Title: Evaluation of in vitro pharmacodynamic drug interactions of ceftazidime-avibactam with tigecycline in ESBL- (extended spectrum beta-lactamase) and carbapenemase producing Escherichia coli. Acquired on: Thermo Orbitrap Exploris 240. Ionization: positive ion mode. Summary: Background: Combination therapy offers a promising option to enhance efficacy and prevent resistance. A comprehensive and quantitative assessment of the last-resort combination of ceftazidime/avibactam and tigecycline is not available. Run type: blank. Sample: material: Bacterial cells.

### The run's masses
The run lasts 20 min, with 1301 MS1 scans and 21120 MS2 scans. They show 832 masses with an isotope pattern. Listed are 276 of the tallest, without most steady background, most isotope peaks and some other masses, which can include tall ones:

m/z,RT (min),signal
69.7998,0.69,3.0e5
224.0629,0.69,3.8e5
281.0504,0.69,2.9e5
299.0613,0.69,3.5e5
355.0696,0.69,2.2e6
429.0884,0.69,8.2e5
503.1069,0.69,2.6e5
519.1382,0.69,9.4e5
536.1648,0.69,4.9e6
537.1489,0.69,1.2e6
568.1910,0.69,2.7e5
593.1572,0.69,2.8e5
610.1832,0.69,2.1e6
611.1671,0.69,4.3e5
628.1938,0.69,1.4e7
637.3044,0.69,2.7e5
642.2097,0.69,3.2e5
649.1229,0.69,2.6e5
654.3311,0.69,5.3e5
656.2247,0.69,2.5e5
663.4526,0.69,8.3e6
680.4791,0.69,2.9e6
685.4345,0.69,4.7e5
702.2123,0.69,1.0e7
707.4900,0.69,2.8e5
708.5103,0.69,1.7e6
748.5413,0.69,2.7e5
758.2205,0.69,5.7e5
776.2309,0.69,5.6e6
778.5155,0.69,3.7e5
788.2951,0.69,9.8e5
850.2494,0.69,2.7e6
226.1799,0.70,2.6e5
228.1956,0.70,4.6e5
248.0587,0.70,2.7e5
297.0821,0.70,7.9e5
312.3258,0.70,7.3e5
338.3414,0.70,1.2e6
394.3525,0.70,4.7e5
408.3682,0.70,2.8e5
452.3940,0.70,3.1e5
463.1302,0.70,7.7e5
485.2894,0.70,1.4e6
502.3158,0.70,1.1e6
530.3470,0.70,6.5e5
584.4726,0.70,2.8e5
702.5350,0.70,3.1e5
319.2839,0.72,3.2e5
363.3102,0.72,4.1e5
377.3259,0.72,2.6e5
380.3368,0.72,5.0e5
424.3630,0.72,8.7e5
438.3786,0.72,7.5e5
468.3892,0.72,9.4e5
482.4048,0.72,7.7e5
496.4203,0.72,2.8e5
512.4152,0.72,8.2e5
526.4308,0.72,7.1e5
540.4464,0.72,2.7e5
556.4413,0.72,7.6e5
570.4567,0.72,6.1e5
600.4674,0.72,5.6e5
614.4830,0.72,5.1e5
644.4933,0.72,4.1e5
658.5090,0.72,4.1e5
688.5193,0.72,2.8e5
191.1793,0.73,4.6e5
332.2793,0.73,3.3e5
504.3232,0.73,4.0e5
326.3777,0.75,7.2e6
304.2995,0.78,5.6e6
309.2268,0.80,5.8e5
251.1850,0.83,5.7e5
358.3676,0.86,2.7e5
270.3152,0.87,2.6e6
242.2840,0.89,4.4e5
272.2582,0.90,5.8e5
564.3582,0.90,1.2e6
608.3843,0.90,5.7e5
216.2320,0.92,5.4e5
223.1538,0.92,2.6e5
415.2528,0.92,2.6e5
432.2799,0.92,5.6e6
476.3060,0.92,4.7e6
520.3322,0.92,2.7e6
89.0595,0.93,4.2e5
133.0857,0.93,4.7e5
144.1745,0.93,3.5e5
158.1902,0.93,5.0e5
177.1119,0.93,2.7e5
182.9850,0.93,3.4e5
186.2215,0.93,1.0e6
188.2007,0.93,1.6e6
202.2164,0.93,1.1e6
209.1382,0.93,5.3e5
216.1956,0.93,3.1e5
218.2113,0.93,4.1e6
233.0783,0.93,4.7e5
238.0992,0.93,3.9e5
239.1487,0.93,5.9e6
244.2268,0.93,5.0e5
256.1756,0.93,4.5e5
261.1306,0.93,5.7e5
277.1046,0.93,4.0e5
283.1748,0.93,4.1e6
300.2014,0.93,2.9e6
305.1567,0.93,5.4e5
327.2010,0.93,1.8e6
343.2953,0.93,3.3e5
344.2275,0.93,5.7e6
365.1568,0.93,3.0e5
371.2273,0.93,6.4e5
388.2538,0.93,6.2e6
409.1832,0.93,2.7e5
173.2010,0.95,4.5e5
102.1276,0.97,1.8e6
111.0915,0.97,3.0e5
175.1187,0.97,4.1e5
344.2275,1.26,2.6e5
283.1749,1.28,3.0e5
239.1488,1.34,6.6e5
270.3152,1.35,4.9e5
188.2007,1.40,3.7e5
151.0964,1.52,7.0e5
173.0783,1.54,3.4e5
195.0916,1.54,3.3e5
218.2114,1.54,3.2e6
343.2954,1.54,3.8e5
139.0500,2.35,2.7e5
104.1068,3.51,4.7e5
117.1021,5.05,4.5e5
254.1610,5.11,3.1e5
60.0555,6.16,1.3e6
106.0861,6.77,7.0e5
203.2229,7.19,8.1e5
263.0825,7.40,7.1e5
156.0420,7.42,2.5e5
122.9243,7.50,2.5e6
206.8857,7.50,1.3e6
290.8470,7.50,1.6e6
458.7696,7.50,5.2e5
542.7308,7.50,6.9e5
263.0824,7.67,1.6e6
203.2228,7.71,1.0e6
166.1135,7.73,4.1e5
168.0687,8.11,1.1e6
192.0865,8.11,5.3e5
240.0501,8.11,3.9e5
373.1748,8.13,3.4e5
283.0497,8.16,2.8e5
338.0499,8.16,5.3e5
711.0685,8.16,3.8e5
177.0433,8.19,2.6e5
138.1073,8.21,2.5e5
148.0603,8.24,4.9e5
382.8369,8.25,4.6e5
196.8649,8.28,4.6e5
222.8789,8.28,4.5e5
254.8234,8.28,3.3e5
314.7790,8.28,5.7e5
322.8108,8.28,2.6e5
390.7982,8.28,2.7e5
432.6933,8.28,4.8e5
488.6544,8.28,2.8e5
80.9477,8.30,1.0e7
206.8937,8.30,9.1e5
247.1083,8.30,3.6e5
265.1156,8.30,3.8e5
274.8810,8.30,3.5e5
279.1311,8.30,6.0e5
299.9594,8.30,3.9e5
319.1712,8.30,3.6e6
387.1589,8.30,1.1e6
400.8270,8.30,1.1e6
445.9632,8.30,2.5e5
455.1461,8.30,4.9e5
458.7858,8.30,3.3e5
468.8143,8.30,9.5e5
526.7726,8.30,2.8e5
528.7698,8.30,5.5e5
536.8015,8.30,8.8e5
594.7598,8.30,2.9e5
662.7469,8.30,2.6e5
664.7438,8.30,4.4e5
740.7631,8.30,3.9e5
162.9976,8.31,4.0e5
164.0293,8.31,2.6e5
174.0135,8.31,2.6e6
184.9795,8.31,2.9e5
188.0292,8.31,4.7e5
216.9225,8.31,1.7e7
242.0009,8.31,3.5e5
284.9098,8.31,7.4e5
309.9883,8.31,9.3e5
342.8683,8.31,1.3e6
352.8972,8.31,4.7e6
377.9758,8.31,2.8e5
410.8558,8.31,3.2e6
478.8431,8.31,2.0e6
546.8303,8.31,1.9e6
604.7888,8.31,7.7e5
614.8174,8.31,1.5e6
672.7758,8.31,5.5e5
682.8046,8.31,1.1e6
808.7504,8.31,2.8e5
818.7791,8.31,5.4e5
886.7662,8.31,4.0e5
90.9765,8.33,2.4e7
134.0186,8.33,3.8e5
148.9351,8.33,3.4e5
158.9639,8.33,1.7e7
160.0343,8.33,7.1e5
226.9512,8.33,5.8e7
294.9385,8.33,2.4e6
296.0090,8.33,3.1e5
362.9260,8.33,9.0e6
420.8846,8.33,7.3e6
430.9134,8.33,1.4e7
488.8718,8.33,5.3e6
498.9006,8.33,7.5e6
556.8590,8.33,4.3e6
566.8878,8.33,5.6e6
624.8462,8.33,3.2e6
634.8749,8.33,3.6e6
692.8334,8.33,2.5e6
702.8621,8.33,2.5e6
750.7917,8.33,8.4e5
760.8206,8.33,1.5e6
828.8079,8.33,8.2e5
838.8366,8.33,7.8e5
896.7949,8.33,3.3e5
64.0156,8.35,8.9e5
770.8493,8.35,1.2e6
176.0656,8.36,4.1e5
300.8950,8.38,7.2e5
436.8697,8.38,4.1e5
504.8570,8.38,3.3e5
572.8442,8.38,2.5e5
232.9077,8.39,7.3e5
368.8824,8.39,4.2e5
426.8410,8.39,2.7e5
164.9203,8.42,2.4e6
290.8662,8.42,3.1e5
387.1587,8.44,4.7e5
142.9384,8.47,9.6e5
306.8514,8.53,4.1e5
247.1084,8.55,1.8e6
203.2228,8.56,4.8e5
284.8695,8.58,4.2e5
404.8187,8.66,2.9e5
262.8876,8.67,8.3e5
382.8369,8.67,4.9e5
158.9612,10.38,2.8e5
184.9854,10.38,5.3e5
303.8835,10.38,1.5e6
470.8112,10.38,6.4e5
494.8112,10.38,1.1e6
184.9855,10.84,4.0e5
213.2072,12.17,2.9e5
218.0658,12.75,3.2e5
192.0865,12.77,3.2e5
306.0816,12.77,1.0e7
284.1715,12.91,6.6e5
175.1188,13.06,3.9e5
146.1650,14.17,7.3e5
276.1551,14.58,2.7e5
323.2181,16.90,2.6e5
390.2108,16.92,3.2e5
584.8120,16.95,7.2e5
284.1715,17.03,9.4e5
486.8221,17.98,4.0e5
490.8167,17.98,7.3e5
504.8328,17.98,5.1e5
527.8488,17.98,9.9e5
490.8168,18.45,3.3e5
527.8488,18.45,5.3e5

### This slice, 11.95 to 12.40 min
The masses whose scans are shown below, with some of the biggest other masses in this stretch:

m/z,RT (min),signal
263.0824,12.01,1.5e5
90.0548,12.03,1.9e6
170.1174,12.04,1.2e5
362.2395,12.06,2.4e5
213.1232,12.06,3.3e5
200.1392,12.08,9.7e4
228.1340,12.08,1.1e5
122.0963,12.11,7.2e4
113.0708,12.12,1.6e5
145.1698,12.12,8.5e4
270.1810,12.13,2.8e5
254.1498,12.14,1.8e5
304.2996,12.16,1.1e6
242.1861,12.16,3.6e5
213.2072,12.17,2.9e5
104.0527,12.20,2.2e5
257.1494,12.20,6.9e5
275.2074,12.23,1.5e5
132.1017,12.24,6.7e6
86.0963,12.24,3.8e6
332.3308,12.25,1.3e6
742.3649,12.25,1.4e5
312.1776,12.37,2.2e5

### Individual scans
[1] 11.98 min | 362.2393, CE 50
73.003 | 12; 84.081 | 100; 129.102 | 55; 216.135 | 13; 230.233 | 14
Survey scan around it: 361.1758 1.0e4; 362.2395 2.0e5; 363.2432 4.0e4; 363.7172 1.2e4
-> Ion formula probably C15H32N5O5+. Confidence 0.62.
Possible structures for C15H31N5O5 [M+H]+ (probability):
- Lys-Lys-Ser, NCCCCC(N)C(=O)NC(CCCCN)C(=O)NC(CO)C(=O)O 31%
- lysylseryllysine, NCCCCC(N)C(=O)NC(CO)C(=O)NC(CCCCN)C(=O)O 12%
- seryllysyllysine, NCCCCC(NC(=O)C(CCCCN)NC(=O)C(N)CO)C(=O)O 6%
- something else 51%
Peaks:
- 230.233 C11H28N5+
- 216.135 C9H18N3O3+
- 129.102 C6H13N2O+
- 84.081 C5H10N+

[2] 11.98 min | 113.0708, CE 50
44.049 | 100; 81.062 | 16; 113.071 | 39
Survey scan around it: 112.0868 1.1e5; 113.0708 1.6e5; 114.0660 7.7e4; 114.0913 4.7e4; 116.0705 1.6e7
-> The ion is C5H9N2O+. A better scan would help confirm this. Confidence 0.94.
Peaks:
- 113.071 precursor
- 44.049 C2H6N+ (loss of C3H3NO)

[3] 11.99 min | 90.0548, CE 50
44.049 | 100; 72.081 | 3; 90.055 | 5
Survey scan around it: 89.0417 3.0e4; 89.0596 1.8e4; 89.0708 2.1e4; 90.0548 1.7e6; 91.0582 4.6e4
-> Tentatively Alanine, CC(N)C(=O)O (C3H7NO2, [M+H]+). Confidence 0.51. Likely class: Carboxylic acids and derivatives.
Possible structures for C3H7NO2 [M+H]+ (probability):
- Alanine, CC(N)C(=O)O 51%
- Sarcosine, CNCC(=O)O 13%
- something else 36%
Peaks:
- 90.055 precursor
- 44.049 C2H6N+ (loss of CH2O2)

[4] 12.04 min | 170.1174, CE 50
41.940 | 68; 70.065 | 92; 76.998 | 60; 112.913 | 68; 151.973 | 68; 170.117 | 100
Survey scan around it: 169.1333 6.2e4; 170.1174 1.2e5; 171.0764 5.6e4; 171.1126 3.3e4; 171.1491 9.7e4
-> The ion is C9H16NO2+. Some main peaks are unassigned, so the spectrum may be mixed.

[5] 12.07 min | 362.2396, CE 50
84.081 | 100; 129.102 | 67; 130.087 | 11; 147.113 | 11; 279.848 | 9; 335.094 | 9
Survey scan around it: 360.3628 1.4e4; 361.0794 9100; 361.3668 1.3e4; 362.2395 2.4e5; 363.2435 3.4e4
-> Formula candidates: C15H32N5O5+ 0.77. If right, neutral C15H31N5O5, [M+H]+. If C15H32N5O5+: peaks explained: 147.113 C6H15N2O2+, 129.102 C6H13N2O+, 84.081 C5H10N+.

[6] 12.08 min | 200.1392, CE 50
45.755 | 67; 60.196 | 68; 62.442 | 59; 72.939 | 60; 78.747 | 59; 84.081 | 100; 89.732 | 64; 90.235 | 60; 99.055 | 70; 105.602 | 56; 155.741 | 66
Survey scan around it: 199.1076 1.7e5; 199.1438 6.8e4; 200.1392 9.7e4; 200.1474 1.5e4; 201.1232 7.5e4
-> Ion formula probably C9H18N3O2+. Some main peaks are unassigned, so the spectrum may be mixed.

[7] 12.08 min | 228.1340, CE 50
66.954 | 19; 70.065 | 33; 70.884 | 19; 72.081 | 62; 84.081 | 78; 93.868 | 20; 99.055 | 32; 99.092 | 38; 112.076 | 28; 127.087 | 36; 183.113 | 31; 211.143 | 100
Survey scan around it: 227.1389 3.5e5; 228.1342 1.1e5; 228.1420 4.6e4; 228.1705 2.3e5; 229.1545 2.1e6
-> The ion is C10H18N3O3+. This ion alone may not settle the call. Confidence 0.97. The spectrum may be mixed.
Peaks:
- 183.113 C9H15N2O2+ (loss of CH3NO)
- 127.087 C6H11N2O+
- 112.076 C6H10NO+
- 99.092 C5H11N2+
- 99.055 C4H7N2O+
- 84.081 C5H10N+
- 72.081 C4H10N+
- 70.065 C4H8N+

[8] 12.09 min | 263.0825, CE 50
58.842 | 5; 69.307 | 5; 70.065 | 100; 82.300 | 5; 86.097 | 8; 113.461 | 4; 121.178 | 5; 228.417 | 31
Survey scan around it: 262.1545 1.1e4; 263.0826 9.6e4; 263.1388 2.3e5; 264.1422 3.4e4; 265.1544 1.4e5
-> Ion formula probably C8H20KN2O3S+. This ion alone may not settle the call. Confidence 0.85. The spectrum may be mixed.
Peaks:
- 86.097 C5H12N+
- 70.065 C4H8N+

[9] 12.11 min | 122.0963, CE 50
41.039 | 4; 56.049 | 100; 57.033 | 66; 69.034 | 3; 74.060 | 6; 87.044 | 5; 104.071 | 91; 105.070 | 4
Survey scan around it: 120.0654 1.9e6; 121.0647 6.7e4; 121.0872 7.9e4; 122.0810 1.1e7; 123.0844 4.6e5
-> The ion is C8H12N+. The spectrum may be mixed.

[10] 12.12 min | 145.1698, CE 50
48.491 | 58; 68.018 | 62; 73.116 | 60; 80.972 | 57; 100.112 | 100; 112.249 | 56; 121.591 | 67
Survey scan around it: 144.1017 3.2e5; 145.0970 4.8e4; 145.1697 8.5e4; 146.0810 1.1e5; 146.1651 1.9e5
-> The ion is C8H21N2+. Some main peaks are unassigned, so the spectrum may be mixed. The spectrum may be mixed.

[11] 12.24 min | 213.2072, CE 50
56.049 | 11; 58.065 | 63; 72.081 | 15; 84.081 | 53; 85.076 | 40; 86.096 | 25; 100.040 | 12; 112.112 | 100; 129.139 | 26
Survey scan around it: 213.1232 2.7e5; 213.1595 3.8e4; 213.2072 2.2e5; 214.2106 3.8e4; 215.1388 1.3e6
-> The ion is C11H25N4+. Confidence 0.99.
Peaks:
- 129.139 C7H17N2+ (loss of C4H8N2)
- 112.112 C7H14N+
- 86.096 C5H12N+
- 85.076 C4H9N2+
- 84.081 C5H10N+
- 72.081 C4H10N+
- 58.065 C3H8N+
- 56.049 C3H6N+

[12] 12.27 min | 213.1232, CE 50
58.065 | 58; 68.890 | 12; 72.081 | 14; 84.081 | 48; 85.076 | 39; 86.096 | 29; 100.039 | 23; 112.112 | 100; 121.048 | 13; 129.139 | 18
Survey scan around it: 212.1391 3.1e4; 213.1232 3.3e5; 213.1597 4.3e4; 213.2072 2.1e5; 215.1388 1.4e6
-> Ion formula probably C10H17N2O3+. Confidence 0.79.
Peaks:
- 129.139 C7H17N2+ (loss of C3O3)
- 112.112 C7H14N+
- 100.039 C4H6NO2+
- 86.096 C5H12N+
- 85.076 C4H9N2+
- 84.081 C5H10N+
- 72.081 C4H10N+
- 58.065 C3H8N+

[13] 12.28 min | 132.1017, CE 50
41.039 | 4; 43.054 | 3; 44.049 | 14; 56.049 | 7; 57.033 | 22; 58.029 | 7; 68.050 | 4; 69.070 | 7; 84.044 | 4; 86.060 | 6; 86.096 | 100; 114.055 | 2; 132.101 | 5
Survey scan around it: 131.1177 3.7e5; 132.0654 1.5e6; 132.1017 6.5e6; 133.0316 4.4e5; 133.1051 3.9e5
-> [M+H]+ of C6H13NO2. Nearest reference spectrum Leucine, CC(C)CC(N)C(=O)O; the fit is partial, so an isomer is as likely. The isomer Norleucine (CCCCC(N)C(=O)O) fits about as well. Compound class: Carboxylic acids and derivatives.
Peaks:
- 132.101 precursor
- 86.096 C5H12N+ (loss of CH2O2)
- 69.070 C5H9+ (loss of CH5NO2)
- 44.049 C2H6N+ (loss of C4H8O2)
- 43.054 C3H7+ (loss of C3H7NO2)
- 41.039 C3H5+ (loss of C3H9NO2)

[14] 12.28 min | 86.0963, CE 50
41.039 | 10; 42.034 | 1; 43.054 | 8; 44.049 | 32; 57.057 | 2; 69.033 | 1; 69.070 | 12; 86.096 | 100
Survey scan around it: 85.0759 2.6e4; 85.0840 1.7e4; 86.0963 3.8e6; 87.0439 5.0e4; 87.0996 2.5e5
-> The ion is C5H12N+. Possibly formed in the source. Confidence 1.00.
Peaks:
- 86.096 precursor
- 69.070 C5H9+ (loss of NH3)
- 44.049 C2H6N+ (loss of C3H6)
- 43.054 C3H7+ (loss of C2H5N)
- 41.039 C3H5+ (loss of C2H7N)

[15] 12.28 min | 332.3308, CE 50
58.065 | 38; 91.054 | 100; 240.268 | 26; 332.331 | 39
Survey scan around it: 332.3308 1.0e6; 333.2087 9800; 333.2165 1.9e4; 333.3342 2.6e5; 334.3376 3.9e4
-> Benzyl-dimethyl-tetradecylammonium, CCCCCCCCCCCCCC[N+](C)(C)Cc1ccccc1 or a close isomer (C23H42N, [M]+). Confidence 0.97. Likely class: Benzene and substituted derivatives.
Peaks:
- 332.331 precursor
- 240.268 C16H34N+ (loss of C7H8)
- 91.054 C7H7+
- 58.065 C3H8N+

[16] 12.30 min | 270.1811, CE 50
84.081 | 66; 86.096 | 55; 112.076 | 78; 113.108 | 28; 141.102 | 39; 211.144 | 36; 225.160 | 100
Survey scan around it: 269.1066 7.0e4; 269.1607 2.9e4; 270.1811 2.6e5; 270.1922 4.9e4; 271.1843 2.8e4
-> The ion is C13H24N3O3+. Confidence 0.94. Likely class: Carboxylic acids and derivatives.
Peaks:
- 225.160 C12H21N2O2+ (loss of CH3NO)
- 211.144 C11H19N2O2+ (loss of C2H5NO)
- 141.102 C7H13N2O+
- 113.108 C6H13N2+
- 112.076 C6H10NO+
- 86.096 C5H12N+
- 84.081 C5H10N+

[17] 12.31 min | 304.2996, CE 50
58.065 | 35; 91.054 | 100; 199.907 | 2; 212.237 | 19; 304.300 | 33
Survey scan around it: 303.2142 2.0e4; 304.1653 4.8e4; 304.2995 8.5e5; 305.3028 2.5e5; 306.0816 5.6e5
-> Benzododecinium, CCCCCCCCCCCC[N+](C)(C)Cc1ccccc1 or a close isomer (C21H38N, [M]+). Confidence 0.97. Likely class: Benzene and substituted derivatives.
Peaks:
- 304.300 precursor
- 212.237 C14H30N+ (loss of C7H8)
- 91.054 C7H7+
- 58.065 C3H8N+

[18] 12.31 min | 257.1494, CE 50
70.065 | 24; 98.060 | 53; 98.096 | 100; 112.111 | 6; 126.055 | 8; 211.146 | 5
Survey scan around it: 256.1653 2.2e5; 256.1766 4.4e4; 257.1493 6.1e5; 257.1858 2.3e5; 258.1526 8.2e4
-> Likely formula C12H20N2O4 ([M+H]+, ion C12H21N2O4+). Confidence 0.76. Likely class: Carboxylic acids and derivatives.
Possible structures for C12H20N2O4 [M+H]+ (probability):
- CCC(C)C(NC(=O)CN1CCCC1=O)C(=O)O 10%
- CC(C)CC(NC(=O)C1CCCN1C=O)C(=O)O (in silico) 6%
- CCC(C)C(NC(=O)C1CCCN1C=O)C(=O)O (in silico) 5%
- CC(C)CC(NC(=O)CN1CCCC1=O)C(=O)O 3%
- something else 76%
Peaks:
- 126.055 C6H8NO2+
- 112.111 C7H14N+
- 98.096 C6H12N+
- 98.060 C5H8NO+
- 70.065 C4H8N+

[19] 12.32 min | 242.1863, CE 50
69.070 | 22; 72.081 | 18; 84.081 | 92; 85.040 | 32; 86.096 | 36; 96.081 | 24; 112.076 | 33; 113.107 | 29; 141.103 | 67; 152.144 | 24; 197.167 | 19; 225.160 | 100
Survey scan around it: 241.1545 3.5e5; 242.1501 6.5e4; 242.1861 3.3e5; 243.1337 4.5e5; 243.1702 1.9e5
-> Likely formula C12H23N3O2 ([M+H]+, ion C12H24N3O2+). Confidence 0.74.
Possible structures for C12H23N3O2 [M+H]+ (probability):
- 3-(4-aminobutyl)-6-(2-methylpropyl)piperazine-2,5-dione, CC(C)CC1NC(=O)C(CCCCN)NC1=O 34%
- 3-(4-aminobutyl)-6-[(2S)-butan-2-yl]piperazine-2,5-dione, CCC(C)C1NC(=O)C(CCCCN)NC1=O (in silico) 12%
- something else 54%
Peaks:
- 225.160 C12H21N2O2+ (loss of NH3)
- 152.144 C10H18N+ (loss of C2H6N2O2)
- 141.103 C7H13N2O+
- 113.107 C6H13N2+
- 112.076 C6H10NO+
- 96.081 C6H10N+
- 86.096 C5H12N+
- 85.040 C3H5N2O+
- 84.081 C5H10N+
- 72.081 C4H10N+
- 69.070 C5H9+

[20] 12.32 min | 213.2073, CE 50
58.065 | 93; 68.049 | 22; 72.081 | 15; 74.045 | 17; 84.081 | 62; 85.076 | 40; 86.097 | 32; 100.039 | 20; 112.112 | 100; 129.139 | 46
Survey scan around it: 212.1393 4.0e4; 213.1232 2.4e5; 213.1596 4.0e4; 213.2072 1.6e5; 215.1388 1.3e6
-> The ion is C11H25N4+. Confidence 0.99.
Peaks:
- 129.139 C7H17N2+ (loss of C4H8N2)
- 112.112 C7H14N+
- 86.097 C5H12N+
- 85.076 C4H9N2+
- 84.081 C5H10N+
- 72.081 C4H10N+
- 68.049 C4H6N+
- 58.065 C3H8N+

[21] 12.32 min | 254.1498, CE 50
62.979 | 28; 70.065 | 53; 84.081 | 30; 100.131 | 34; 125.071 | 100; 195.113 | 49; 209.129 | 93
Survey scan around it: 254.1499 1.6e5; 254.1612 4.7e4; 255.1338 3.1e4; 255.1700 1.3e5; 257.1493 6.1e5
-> The ion is C12H20N3O3+. Confidence 0.92. Likely class: Carboxylic acids and derivatives.
Peaks:
- 209.129 C11H17N2O2+ (loss of CH3NO)
- 195.113 C10H15N2O2+ (loss of C2H5NO)
- 125.071 C6H9N2O+
- 84.081 C5H10N+
- 70.065 C4H8N+

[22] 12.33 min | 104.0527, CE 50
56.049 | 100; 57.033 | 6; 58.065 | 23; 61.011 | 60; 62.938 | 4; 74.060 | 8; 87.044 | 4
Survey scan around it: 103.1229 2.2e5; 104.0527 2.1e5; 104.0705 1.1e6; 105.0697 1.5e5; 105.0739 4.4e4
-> The ion is C4H10NS+. Possibly formed in the source. Confidence 1.00.
Peaks:
- 61.011 C2H5S+ (loss of C2H5N)
- 58.065 C3H8N+ (loss of CH2S)
- 56.049 C3H6N+ (loss of CH4S)

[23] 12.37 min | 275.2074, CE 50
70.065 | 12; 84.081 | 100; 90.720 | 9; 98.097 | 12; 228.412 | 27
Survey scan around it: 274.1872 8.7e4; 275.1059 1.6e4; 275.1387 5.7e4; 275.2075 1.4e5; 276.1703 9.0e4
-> Likely formula C12H26N4O3 ([M+H]+, ion C12H27N4O3+). Confidence 0.80. Likely class: Carboxylic acids and derivatives.
Peaks:
- 98.097 C6H12N+
- 84.081 C5H10N+
- 70.065 C4H8N+

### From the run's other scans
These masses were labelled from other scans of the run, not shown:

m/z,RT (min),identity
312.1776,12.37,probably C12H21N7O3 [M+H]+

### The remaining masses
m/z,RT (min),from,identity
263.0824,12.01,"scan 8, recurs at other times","tentatively C8H20KN2O3S+ (the spectrum may be mixed) (perhaps background, or a peak's tail)"
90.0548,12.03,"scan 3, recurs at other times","tentatively Alanine, C3H7NO2 [M+H]+ (perhaps background, or a peak's tail)"
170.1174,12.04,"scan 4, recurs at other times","probably C9H16NO2+ (the spectrum may be mixed) (perhaps background, or a peak's tail)"
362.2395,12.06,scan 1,tentatively C15H32N5O5+
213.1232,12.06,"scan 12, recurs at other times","tentatively C10H17N2O3+ (perhaps background, or a peak's tail)"
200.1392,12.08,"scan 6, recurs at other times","tentatively C9H18N3O2+ (the spectrum may be mixed) (perhaps background, or a peak's tail)"
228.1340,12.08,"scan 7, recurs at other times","probably C10H18N3O3+ (the spectrum may be mixed) (perhaps background, or a peak's tail)"
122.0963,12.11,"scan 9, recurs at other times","probably C8H12N+ (the spectrum may be mixed) (perhaps background, or a peak's tail)"
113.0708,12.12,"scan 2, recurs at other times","probably C5H9N2O+ (perhaps background, or a peak's tail)"
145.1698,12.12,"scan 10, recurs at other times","probably C8H21N2+ (the spectrum may be mixed) (perhaps background, or a peak's tail)"
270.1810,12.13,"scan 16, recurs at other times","C13H24N3O3+ (perhaps background, or a peak's tail)"
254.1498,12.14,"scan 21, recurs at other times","C12H20N3O3+ (perhaps background, or a peak's tail)"
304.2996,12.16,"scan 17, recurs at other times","Benzododecinium or an isomer, C21H38N [M]+, usually a lab contaminant (perhaps background, or a peak's tail)"
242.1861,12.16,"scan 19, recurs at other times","probably C12H23N3O2 [M+H]+ (perhaps background, or a peak's tail)"
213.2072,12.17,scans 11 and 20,C11H25N4+
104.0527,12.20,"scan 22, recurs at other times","C4H10NS+ (perhaps background, or a peak's tail)"
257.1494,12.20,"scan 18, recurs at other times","probably C12H20N2O4 [M+H]+ (perhaps background, or a peak's tail)"
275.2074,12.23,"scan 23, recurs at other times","probably C12H26N4O3 [M+H]+ (perhaps background, or a peak's tail)"
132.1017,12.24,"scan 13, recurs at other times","tentatively Leucine or an isomer, C6H13NO2 [M+H]+ (perhaps background, or a peak's tail)"
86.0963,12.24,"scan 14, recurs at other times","C5H12N+ (perhaps background, or a peak's tail)"
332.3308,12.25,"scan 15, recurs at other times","Benzyl-dimethyl-tetradecylammonium or an isomer, C23H42N [M]+, usually a lab contaminant (perhaps background, or a peak's tail)"
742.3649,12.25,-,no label